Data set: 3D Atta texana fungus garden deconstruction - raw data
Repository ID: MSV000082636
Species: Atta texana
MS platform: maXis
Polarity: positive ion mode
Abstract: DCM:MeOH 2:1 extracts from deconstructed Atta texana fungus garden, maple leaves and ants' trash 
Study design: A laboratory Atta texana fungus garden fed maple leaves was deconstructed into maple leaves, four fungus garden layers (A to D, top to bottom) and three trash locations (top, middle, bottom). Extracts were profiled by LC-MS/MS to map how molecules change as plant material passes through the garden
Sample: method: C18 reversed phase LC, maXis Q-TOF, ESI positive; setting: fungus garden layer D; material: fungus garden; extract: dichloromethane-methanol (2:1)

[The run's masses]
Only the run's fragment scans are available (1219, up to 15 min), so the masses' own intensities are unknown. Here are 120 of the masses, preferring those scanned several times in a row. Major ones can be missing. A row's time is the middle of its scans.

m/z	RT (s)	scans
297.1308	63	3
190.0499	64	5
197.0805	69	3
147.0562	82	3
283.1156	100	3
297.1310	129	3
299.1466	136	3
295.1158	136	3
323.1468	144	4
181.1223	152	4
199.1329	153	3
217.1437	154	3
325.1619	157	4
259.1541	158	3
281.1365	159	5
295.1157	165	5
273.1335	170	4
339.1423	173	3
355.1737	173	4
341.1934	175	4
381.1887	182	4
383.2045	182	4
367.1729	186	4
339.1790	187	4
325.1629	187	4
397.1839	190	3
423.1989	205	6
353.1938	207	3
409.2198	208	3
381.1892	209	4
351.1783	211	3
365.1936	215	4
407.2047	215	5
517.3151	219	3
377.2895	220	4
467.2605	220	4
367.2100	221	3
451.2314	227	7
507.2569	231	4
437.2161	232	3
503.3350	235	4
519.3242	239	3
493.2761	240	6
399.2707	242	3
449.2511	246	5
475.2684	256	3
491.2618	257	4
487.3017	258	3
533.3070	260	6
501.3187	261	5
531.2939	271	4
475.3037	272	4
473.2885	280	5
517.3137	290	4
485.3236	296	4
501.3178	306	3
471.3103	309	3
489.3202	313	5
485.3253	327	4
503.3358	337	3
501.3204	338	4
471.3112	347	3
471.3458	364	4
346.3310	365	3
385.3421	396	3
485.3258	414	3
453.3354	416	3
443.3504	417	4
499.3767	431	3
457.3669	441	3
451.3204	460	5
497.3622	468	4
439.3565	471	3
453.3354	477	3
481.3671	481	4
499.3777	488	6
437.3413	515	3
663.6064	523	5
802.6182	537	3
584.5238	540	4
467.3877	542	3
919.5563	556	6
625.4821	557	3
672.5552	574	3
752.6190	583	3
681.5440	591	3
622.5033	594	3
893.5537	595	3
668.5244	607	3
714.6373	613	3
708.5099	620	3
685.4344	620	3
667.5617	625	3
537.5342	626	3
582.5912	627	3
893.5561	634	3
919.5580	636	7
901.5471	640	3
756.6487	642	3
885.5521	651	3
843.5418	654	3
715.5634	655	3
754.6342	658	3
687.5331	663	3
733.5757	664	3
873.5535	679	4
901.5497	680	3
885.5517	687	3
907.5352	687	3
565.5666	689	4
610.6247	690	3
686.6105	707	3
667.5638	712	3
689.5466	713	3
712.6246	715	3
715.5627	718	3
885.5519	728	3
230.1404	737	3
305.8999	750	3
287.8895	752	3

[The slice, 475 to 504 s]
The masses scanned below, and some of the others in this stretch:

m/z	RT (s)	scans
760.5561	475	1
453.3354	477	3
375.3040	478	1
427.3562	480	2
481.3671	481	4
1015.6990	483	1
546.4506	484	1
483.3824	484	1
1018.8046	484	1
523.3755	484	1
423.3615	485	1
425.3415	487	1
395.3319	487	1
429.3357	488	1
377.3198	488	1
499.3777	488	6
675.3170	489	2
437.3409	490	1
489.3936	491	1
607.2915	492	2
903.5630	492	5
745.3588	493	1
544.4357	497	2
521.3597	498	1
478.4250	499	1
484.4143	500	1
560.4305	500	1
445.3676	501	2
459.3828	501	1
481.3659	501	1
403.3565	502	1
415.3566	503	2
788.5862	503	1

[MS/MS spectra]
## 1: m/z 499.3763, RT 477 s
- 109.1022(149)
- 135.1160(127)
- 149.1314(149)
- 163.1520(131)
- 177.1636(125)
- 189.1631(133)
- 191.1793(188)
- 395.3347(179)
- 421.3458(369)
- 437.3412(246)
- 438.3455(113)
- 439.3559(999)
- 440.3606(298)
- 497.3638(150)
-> Composition C32H51O4+; not identified further. Confidence 0.95. Class: Prenol lipids. A better scan would help confirm this.
Peak assignments:
  149.1314 C11H17+
  177.1636 C13H21+
  189.1631 C14H21+
  191.1793 C14H23+
  421.3458 C30H45O+ (C2H6O3 lost)
  437.3412 C30H45O2+ (C2H6O2 lost)
  439.3559 C30H47O2+ (C2H4O2 lost)

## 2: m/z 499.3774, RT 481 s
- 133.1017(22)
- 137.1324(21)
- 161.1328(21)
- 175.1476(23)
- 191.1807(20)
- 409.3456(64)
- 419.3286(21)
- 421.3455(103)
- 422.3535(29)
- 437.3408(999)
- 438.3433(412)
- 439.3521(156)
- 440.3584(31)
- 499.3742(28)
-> Composition C32H51O4+; not identified further. A better scan would help confirm this. Confidence 0.94.
Peak assignments:
  409.3456 C29H45O+ (C3H6O3 lost)
  421.3455 C30H45O+ (C2H6O3 lost)
  437.3408 C30H45O2+ (C2H6O2 lost)
  499.3742 precursor

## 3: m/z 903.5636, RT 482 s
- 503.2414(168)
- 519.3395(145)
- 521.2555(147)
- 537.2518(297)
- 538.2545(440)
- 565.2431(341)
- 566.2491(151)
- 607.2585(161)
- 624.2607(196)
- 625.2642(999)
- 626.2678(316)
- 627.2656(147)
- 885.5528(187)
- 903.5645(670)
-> Best ion formula, uncertain: C55H75N4O7+. A better scan would help confirm this. Confidence 0.76.
Peak assignments:
  537.2518 C32H33N4O4+
  538.2545 C29H36N3O7+
  565.2431 C33H33N4O5+
  607.2585 C37H37NO7+•
  625.2642 C35H37N4O7+
  885.5528 C55H73N4O6+ (H2O lost)
  903.5645 precursor
Candidates for C55H74N4O7 [M+H]+, with the chance of each:
  C=Cc1c(C)c2cc3nc(c4c5nc(cc6[nH]c(cc1[nH]2)c(C)c6CC)C(C)=C5C(=O)OC4(O)C(=O)OC)C(CCC(=O)OCC=C(C)CCCC(C)CCCC(C)CCCC(C)C)C3C 10%
  C=Cc1c(C)c2cc3nc(c4c5nc(cc6[nH]c(cc1[nH]2)c(C)c6CC)C(C)=C5C1(O)OOC41C(=O)OC)C(CCC(=O)OCC=C(C)CCCC(C)CCCC(C)CCCC(C)C)C3C 5%
  something else 85%

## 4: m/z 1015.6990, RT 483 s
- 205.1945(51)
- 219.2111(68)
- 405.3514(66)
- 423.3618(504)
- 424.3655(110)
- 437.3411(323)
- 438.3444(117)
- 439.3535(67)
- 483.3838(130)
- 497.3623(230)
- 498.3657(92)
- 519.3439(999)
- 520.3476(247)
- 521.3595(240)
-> Best ion formula, uncertain: C64H96NaO8+. Confidence 0.82.
Peak assignments:
  205.1945 C15H25+
  219.2111 C16H27+
  405.3514 C30H45+
  423.3618 C30H47O+
  437.3411 C30H45O2+
  439.3535 C28H48NaO2+
  483.3838 C32H51O3+

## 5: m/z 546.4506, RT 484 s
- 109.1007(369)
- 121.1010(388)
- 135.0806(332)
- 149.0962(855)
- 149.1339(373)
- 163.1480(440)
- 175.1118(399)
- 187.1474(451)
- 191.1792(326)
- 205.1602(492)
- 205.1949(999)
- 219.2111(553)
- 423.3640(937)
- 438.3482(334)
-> Ion C34H60NO4+, likely [M+NH4]+ of C34H56O4; structure open. A better scan would help confirm this. Confidence 0.81.
Peak assignments:
  109.1007 C8H13+
  135.0806 C9H11O+
  149.0962 C10H13O+
  163.1480 C12H19+
  175.1118 C12H15O+
  187.1474 C14H19+
  191.1792 C14H23+
  205.1949 C15H25+
  219.2111 C16H27+

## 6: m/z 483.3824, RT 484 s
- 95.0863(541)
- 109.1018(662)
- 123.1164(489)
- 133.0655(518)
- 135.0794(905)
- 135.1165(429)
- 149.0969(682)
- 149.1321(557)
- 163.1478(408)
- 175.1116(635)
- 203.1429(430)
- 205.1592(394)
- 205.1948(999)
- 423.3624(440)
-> Ion C32H51O3+, likely [M+H]+ of C32H50O3; structure open. Confidence 0.98. Class: Prenol lipids.
Peak assignments:
  95.0863 C7H11+
  109.1018 C8H13+
  123.1164 C9H15+
  133.0655 C9H9O+
  135.0794 C9H11O+
  149.0969 C10H13O+
  149.1321 C11H17+
  163.1478 C12H19+
  175.1116 C12H15O+
  203.1429 C14H19O+
  205.1592 C14H21O+
  205.1948 C15H25+
  423.3624 C30H47O+ (C2H4O2 lost)

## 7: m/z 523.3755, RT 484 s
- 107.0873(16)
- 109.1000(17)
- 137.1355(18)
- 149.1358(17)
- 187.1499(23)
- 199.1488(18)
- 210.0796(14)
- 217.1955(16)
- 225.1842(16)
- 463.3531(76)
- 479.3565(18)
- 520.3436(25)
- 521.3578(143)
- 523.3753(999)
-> Best ion formula, uncertain: C32H52NaO4+.

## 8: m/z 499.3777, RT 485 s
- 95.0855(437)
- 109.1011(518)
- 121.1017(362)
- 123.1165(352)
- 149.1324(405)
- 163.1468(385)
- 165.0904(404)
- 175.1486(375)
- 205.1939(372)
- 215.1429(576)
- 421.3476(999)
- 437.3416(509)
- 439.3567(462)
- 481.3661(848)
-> Composition C32H51O4+; not identified further. Confidence 1.00.
Peak assignments:
  95.0855 C7H11+
  109.1011 C8H13+
  123.1165 C9H15+
  149.1324 C11H17+
  165.0904 C10H13O2+
  175.1486 C13H19+
  205.1939 C15H25+
  215.1429 C15H19O+
  421.3476 C30H45O+ (C2H6O3 lost)
  437.3416 C30H45O2+ (C2H6O2 lost)
  439.3567 C30H47O2+ (C2H4O2 lost)
  481.3661 C32H49O3+ (H2O lost)

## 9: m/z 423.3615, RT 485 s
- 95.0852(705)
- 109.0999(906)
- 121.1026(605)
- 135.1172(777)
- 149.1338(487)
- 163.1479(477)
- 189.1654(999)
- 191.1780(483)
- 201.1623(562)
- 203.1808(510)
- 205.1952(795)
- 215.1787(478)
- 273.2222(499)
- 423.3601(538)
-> Composition C30H47O+; not identified further.

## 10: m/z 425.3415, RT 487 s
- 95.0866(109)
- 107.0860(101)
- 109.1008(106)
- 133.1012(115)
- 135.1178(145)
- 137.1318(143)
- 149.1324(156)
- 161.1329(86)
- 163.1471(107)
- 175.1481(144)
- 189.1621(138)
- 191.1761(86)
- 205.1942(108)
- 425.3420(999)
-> Composition C29H45O2+; not identified further. Confidence 0.93.
Peak assignments:
  107.0860 C8H11+
  109.1008 C8H13+
  137.1318 C10H17+
  149.1324 C11H17+
  161.1329 C12H17+
  163.1471 C12H19+
  175.1481 C13H19+
  205.1942 C15H25+
  425.3420 precursor
Candidates for C29H44O2 [M+H]+, with the chance of each:
  alpha-Tocotrienol, CC(C)=CCCC(C)=CCCC(C)=CCCC1(C)CCc2c(C)c(O)c(C)c(C)c2O1 6%
  CC(C)C1=C2C3CCC4C(C)(CCC5C(C)(C)CCCC54C)C3CCC2(C=O)CC1=O 5%
  something else 89%

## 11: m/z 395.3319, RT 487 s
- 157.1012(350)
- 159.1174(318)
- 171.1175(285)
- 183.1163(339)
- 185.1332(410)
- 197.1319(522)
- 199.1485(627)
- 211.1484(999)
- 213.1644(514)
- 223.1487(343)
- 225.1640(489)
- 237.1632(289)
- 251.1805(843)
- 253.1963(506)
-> Composition C28H43O+; not identified further. Confidence 1.00. Class: Steroids and steroid derivatives.
Peak assignments:
  157.1012 C12H13+
  159.1174 C12H15+
  171.1175 C13H15+
  183.1163 C14H15+
  185.1332 C14H17+
  197.1319 C15H17+
  199.1485 C15H19+
  211.1484 C16H19+
  213.1644 C16H21+
  223.1487 C17H19+
  225.1640 C17H21+
  237.1632 C18H21+
  251.1805 C19H23+
Candidates, with the chance of each:
  Cerevisterol, CC(C)C(C)C=CC(C)C1CCC2C3=CC(O)C4(O)CC(O)CCC4(C)C3CCC21C as [M+H-2H2O]+ 17%
  ergosta-5,7,22,24(28)-tetraen-3beta-ol, C=C(C=CC(C)C1CCC2C3=CC=C4CC(O)CCC4(C)C3CCC21C)C(C)C as [M+H]+ 14%
  2beta,3beta,12alpha-trihydroxyergosta-7,22-diene, CC(C)C(C)C=CC(C)C1CCC2C3=CCC4CC(O)C(O)CC4(C)C3CC(O)C21C as [M+H-2H2O]+ 6%
  something else 63%

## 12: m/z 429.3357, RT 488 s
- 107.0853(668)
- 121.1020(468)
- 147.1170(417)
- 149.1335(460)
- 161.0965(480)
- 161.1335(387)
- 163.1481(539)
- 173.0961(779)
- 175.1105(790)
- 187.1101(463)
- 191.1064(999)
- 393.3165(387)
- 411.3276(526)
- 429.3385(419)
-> Ion C28H45O3+, likely [M+H]+ of C28H44O3; structure open. Confidence 0.75. Class: Steroids and steroid derivatives.
Peak assignments:
  107.0853 C8H11+
  161.0965 C11H13O+
  163.1481 C12H19+
  173.0961 C12H13O+
  191.1064 C12H15O2+
  393.3165 C28H41O+ (2 H2O lost)
  429.3385 precursor
Candidates for C28H44O3 [M+H]+, with the chance of each:
  Ergosterol peroxide, CC(C)C(C)C=CC(C)C1CCC2C1(C)CCC1C23C=CC2(CC(O)CCC12C)OO3 30%
  CC(C)CC=CC(C)C1CCC2C1(C)CCC1C23C=CC2(CC(C)(O)CCC12C)OO3 9%
  CC(C)C(C)C=CC(C)C1CCC2(C)C1CCC1C3(C)CCC(O)CC34C=CC12OO4 4%
  something else 57%

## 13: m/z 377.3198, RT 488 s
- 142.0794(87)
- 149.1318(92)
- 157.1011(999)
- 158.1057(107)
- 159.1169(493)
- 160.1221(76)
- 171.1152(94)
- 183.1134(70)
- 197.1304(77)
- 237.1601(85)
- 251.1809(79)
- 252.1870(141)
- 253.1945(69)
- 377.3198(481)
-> Composition C28H41+; not identified further. A better scan would help confirm this. Confidence 0.90.
Peak assignments:
  149.1318 C11H17+
  157.1011 C12H13+
  159.1169 C12H15+
  252.1870 C19H24+•
  253.1945 C19H25+
  377.3198 precursor

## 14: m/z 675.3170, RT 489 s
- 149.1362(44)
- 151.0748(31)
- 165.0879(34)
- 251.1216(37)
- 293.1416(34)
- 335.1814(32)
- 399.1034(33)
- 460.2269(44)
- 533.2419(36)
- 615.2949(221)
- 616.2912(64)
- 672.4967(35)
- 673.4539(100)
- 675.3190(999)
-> Best ion formula, uncertain: C40H43N4O6+. Confidence 0.57.
Peak assignments:
  151.0748 C9H11O2+
  293.1416 C19H19NO2+•
  460.2269 C32H30NO2+
  533.2419 C34H33N2O4+
  615.2949 C38H39N4O4+ (C2H4O2 lost)
  616.2912 C39H40N2O5+•
  675.3190 precursor

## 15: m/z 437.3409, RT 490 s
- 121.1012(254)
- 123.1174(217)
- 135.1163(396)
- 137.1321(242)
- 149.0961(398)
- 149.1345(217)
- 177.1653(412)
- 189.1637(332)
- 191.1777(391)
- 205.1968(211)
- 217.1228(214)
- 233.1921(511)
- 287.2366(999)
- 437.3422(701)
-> Composition C30H45O2+; not identified further. A better scan would help confirm this. Confidence 0.93.
Peak assignments:
  123.1174 C9H15+
  137.1321 C10H17+
  149.0961 C10H13O+
  189.1637 C14H21+
  217.1228 C14H17O2+
  287.2366 C20H31O+
  437.3422 precursor

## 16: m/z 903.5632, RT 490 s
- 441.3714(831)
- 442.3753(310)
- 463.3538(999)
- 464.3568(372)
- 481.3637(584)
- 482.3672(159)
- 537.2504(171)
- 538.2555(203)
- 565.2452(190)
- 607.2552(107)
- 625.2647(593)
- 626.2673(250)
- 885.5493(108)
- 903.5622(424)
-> Ion C55H75N4O7+, likely [M+H]+ of C55H74N4O7; structure open. Confidence 0.79. Class: Tetrapyrroles and derivatives.
Peak assignments:
  441.3714 C30H49O2+
  463.3538 C27H47N2O4+
  481.3637 C27H49N2O5+
  537.2504 C32H33N4O4+
  565.2452 C33H33N4O5+
  607.2552 C35H35N4O6+
  625.2647 C35H37N4O7+
  885.5493 C55H73N4O6+ (H2O lost)
  903.5622 precursor
Candidates for C55H74N4O7 [M+H]+, with the chance of each:
  CCC1=C(C)C2=NC1=CC1=C(C)C3=C(O)C(O)(C(=O)OC)C(=C4NC(=CC5=NC(=C2)C(C(C)=O)=C5C)C(C)C4CCC(=O)OCC=C(C)CCCC(C)CCCC(C)CCCC(C)C)C3=N1 7%
  CCC1=C(C)C2=NC1=CC1=NC3=C(C4=NC(=CC5=NC(=C2)C(CC)=C5C)C(C)C4CCC(=O)OCC=C(C)CCCC(C)CCCC(C)CCCC(C)C)C(O)(C(=O)OC)OC(=O)C3=C1C (in silico) 4%
  something else 89%

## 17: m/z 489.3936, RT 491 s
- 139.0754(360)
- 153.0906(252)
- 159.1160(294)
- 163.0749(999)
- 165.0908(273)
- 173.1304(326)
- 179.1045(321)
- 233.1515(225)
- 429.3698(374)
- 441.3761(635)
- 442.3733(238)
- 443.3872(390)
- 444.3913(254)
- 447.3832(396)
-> Mass differences fit C2H2O to 447.3832, CH2O2 to 443.3872. By mass alone: 159.1160 C12H15+.

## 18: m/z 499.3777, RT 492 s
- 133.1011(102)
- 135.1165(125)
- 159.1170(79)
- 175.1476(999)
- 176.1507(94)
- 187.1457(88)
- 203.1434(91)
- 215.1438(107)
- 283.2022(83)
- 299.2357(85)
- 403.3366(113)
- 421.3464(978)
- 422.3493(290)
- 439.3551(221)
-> Composition C32H51O4+; not identified further. Confidence 1.00.
Peak assignments:
  159.1170 C12H15+
  175.1476 C13H19+
  203.1434 C14H19O+
  215.1438 C15H19O+
  299.2357 C21H31O+
  403.3366 C30H43+
  421.3464 C30H45O+ (C2H6O3 lost)
  439.3551 C30H47O2+ (C2H4O2 lost)

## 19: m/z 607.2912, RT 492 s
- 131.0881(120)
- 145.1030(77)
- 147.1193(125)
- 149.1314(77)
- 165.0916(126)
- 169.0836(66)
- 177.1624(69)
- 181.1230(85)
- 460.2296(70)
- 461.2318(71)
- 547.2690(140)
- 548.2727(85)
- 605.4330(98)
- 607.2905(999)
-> Best ion formula, uncertain: C36H39N4O5+. A better scan would help confirm this.

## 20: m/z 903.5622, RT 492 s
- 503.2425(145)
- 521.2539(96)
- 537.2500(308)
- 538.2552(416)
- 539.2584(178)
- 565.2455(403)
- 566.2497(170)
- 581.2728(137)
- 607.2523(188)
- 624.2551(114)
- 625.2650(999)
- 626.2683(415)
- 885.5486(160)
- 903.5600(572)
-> Ion C55H75N4O7+, likely [M+H]+ of C55H74N4O7; structure open. A better scan would help confirm this. Confidence 0.74.
Peak assignments:
  537.2500 C32H33N4O4+
  538.2552 C29H36N3O7+
  565.2455 C33H33N4O5+
  581.2728 C34H37N4O5+
  607.2523 C35H35N4O6+
  624.2551 C35H36N4O7+•
  625.2650 C35H37N4O7+
  885.5486 C55H73N4O6+ (H2O lost)
  903.5600 precursor

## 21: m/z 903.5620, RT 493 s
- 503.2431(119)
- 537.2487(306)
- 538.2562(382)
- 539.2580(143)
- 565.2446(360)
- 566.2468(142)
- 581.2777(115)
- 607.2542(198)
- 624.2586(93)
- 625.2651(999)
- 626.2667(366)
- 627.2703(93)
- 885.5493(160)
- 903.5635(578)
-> Ion C55H75N4O7+, likely [M+H]+ of C55H74N4O7; structure open. A better scan would help confirm this. Confidence 0.74.
Peak assignments:
  537.2487 C32H33N4O4+
  565.2446 C33H33N4O5+
  581.2777 C34H37N4O5+
  607.2542 C35H35N4O6+
  625.2651 C35H37N4O7+
  885.5493 C55H73N4O6+ (H2O lost)
  903.5635 precursor

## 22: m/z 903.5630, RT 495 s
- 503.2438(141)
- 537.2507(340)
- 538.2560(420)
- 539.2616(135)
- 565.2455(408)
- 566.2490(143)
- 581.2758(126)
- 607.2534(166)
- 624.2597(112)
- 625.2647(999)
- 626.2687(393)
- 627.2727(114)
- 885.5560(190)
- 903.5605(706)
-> Ion C55H75N4O7+, likely [M+H]+ of C55H74N4O7; structure open. A better scan would help confirm this. Confidence 0.74.
Peak assignments:
  537.2507 C32H33N4O4+
  565.2455 C33H33N4O5+
  581.2758 C34H37N4O5+
  607.2534 C35H35N4O6+
  624.2597 C35H36N4O7+•
  625.2647 C35H37N4O7+
  885.5560 C55H73N4O6+ (H2O lost)
  903.5605 precursor

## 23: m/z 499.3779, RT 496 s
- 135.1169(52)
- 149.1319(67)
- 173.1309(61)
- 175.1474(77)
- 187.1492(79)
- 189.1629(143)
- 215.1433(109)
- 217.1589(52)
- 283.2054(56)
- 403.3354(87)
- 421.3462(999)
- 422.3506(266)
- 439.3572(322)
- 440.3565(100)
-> Composition C32H51O4+; not identified further. Confidence 0.99.
Peak assignments:
  149.1319 C11H17+
  175.1474 C13H19+
  189.1629 C14H21+
  215.1433 C15H19O+
  217.1589 C15H21O+
  283.2054 C20H27O+
  403.3354 C30H43+
  421.3462 C30H45O+ (C2H6O3 lost)
  439.3572 C30H47O2+ (C2H4O2 lost)

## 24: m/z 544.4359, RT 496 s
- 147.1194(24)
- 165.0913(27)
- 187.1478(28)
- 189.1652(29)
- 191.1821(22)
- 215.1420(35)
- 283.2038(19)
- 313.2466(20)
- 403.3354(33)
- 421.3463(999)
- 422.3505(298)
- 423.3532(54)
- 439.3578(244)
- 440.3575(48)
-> Ion C34H58NO4+, likely [M+NH4]+ of C34H54O4; structure open. Some main peaks are unassigned, so the spectrum may be mixed.

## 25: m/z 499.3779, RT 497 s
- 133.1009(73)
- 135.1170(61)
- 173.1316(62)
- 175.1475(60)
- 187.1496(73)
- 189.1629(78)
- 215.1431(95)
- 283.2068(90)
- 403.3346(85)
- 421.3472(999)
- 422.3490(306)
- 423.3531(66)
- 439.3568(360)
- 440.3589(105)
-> Composition C32H51O4+; not identified further. Confidence 0.99.
Peak assignments:
  173.1316 C13H17+
  175.1475 C13H19+
  189.1629 C14H21+
  215.1431 C15H19O+
  283.2068 C20H27O+
  403.3346 C30H43+
  421.3472 C30H45O+ (C2H6O3 lost)
  439.3568 C30H47O2+ (C2H4O2 lost)

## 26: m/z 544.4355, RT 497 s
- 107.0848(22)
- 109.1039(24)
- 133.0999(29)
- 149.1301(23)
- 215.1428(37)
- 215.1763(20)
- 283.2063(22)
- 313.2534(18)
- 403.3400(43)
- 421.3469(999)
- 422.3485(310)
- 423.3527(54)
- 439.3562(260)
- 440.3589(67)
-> Ion C34H58NO4+, likely [M+NH4]+ of C34H54O4; structure open. Some main peaks are unassigned, so the spectrum may be mixed.

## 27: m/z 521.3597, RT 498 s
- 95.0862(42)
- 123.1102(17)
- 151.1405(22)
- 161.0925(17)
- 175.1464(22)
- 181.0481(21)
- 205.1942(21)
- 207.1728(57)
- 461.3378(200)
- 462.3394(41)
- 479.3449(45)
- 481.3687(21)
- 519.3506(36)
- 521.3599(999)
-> Best ion formula, uncertain: C32H50NaO4+. Confidence 0.85.
Peak assignments:
  95.0862 C7H11+
  205.1942 C15H25+
  207.1728 C12H24NaO+
  461.3378 C30H46NaO2+ (C2H4O2 lost)
  481.3687 C32H49O3+ (HNaO lost)
  521.3599 precursor
Candidates for C32H50O4 [M+Na]+, with the chance of each:
  CC(=O)OC1CCC2(C)C(CCC3(C)C2CC=C2C4CC(C)(C)CCC4(C)CCC23C)C1(C)C(=O)O 23%
  CC(=O)OC(CC(C)C1CCC2(C)C3=CCC4C(C)(C)C(=O)CCC4(C)C3CCC12C)C1OC1(C)C 5%
  something else 72%

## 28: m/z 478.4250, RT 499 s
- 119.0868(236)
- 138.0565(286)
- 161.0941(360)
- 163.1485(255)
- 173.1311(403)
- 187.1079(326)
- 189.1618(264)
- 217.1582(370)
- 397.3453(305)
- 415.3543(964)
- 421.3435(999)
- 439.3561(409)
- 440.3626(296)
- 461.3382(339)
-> Best ion formula, uncertain: C30H56NO3+.

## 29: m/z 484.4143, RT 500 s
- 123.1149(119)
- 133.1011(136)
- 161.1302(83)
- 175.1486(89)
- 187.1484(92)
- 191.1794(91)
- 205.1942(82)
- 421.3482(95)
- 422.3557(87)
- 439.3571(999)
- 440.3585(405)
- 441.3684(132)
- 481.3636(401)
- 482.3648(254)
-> Best ion formula, uncertain: C32H54NO2+. A better scan would help confirm this.

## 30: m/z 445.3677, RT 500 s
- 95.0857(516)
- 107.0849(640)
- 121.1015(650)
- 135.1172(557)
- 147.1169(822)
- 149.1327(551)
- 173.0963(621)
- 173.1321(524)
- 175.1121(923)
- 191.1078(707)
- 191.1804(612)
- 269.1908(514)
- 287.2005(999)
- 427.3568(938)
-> Composition C29H49O3+; not identified further. Confidence 0.99. Class: Steroids and steroid derivatives.
Peak assignments:
  95.0857 C7H11+
  107.0849 C8H11+
  149.1327 C11H17+
  173.0963 C12H13O+
  173.1321 C13H17+
  175.1121 C12H15O+
  287.2005 C19H27O2+
  427.3568 C29H47O2+ (H2O lost)

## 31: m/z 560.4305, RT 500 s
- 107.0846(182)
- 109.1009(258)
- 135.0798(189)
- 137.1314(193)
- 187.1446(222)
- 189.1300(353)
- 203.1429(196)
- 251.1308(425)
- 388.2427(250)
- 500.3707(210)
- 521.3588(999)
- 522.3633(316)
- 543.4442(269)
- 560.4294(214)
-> Best ion formula, uncertain: C34H58NO5+. Some main peaks are unassigned, so the spectrum may be mixed.

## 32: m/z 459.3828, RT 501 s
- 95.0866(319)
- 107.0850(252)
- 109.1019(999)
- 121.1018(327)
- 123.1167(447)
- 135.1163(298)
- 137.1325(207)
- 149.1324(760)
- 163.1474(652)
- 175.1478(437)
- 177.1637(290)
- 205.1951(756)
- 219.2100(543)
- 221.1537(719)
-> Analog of Alpha-Boswellic acid (CC1(C)CCC2(C)CCC3(C)C(=CCC4C5(C)CCC(O)C(C)(C(=O)O)C5CCC43C)C2C1); mass difference +2.0157, +H2. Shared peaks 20, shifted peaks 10. That gives C30H50O3 ([M+H]+). The formula is firmer than the structure.
Peak assignments:
  107.0850 C8H11+
  109.1019 C8H13+
  123.1167 C9H15+
  137.1325 C10H17+
  149.1324 C11H17+
  163.1474 C12H19+
  175.1478 C13H19+
  177.1637 C13H21+
  205.1951 C15H25+
  219.2100 C16H27+
  221.1537 C14H21O2+

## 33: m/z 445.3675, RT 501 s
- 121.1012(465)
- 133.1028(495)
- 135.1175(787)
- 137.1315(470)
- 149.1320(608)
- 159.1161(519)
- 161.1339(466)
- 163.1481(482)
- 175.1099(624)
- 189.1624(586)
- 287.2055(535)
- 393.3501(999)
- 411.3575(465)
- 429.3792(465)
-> Best ion formula, uncertain: C29H49O3+. A better scan would help confirm this.

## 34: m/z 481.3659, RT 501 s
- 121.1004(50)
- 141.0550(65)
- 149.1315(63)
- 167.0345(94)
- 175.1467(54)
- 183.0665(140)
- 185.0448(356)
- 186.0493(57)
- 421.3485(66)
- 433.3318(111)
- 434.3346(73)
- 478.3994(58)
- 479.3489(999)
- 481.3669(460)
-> Comes out with scan 32, and together they fit one molecule, C30H50O3, as [M+H]+ there and [M+Na]+ here. So this ion is probably C30H50NaO3+.

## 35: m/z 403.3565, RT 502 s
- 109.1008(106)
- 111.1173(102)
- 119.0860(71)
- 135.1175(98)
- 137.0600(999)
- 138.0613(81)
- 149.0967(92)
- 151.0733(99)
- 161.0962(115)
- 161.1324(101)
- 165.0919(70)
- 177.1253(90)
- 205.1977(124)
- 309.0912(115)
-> Ion C27H47O2+, likely [M+H]+ of C27H46O2; structure open. Confidence 0.83. Class: Prenol lipids.
Peak assignments:
  109.1008 C8H13+
  111.1173 C8H15+
  119.0860 C9H11+
  137.0600 C8H9O2+
  149.0967 C10H13O+
  161.0962 C11H13O+
  161.1324 C12H17+
  165.0919 C10H13O2+

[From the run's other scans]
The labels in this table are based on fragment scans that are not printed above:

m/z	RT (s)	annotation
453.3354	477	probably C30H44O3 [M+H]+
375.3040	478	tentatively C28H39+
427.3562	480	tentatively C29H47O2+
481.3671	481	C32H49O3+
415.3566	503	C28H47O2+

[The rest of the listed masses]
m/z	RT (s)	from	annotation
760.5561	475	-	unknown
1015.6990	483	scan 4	tentatively C64H96NaO8+
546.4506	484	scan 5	probably C34H56O4 [M+NH4]+
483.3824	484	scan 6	probably C32H50O3 [M+H]+
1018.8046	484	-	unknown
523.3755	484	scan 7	tentatively C32H52NaO4+
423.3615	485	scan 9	probably C30H47O+
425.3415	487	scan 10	C29H45O2+
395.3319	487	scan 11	C28H43O+
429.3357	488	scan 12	probably C28H44O3 [M+H]+
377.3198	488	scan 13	probably C28H41+
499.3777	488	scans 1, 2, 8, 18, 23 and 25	probably C32H51O4+
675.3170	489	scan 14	tentatively C40H43N4O6+
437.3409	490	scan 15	probably C30H45O2+
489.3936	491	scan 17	unknown
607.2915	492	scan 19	tentatively C36H39N4O5+
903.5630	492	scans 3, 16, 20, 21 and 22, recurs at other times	probably C55H74N4O7 [M+H]+ (perhaps background, or a peak's tail)
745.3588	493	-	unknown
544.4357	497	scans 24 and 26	probably C34H54O4 [M+NH4]+ (the spectrum may be mixed)
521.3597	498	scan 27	tentatively C32H50NaO4+
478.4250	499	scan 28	tentatively C30H56NO3+
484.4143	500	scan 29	tentatively C32H54NO2+
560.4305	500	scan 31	tentatively C34H58NO5+ (the spectrum may be mixed)
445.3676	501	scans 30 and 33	C29H49O3+
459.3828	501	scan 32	probably C30H50O3 [M+H]+
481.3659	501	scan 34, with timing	probably [M+Na]+ of the molecule that gives 459.3828 (C30H50O3)
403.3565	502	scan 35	probably C27H46O2 [M+H]+
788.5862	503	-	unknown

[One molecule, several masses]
- At 501 s, 2 masses probably come from one molecule, C30H50O3: 459.3828 [M+H]+ and 481.3659 [M+Na]+.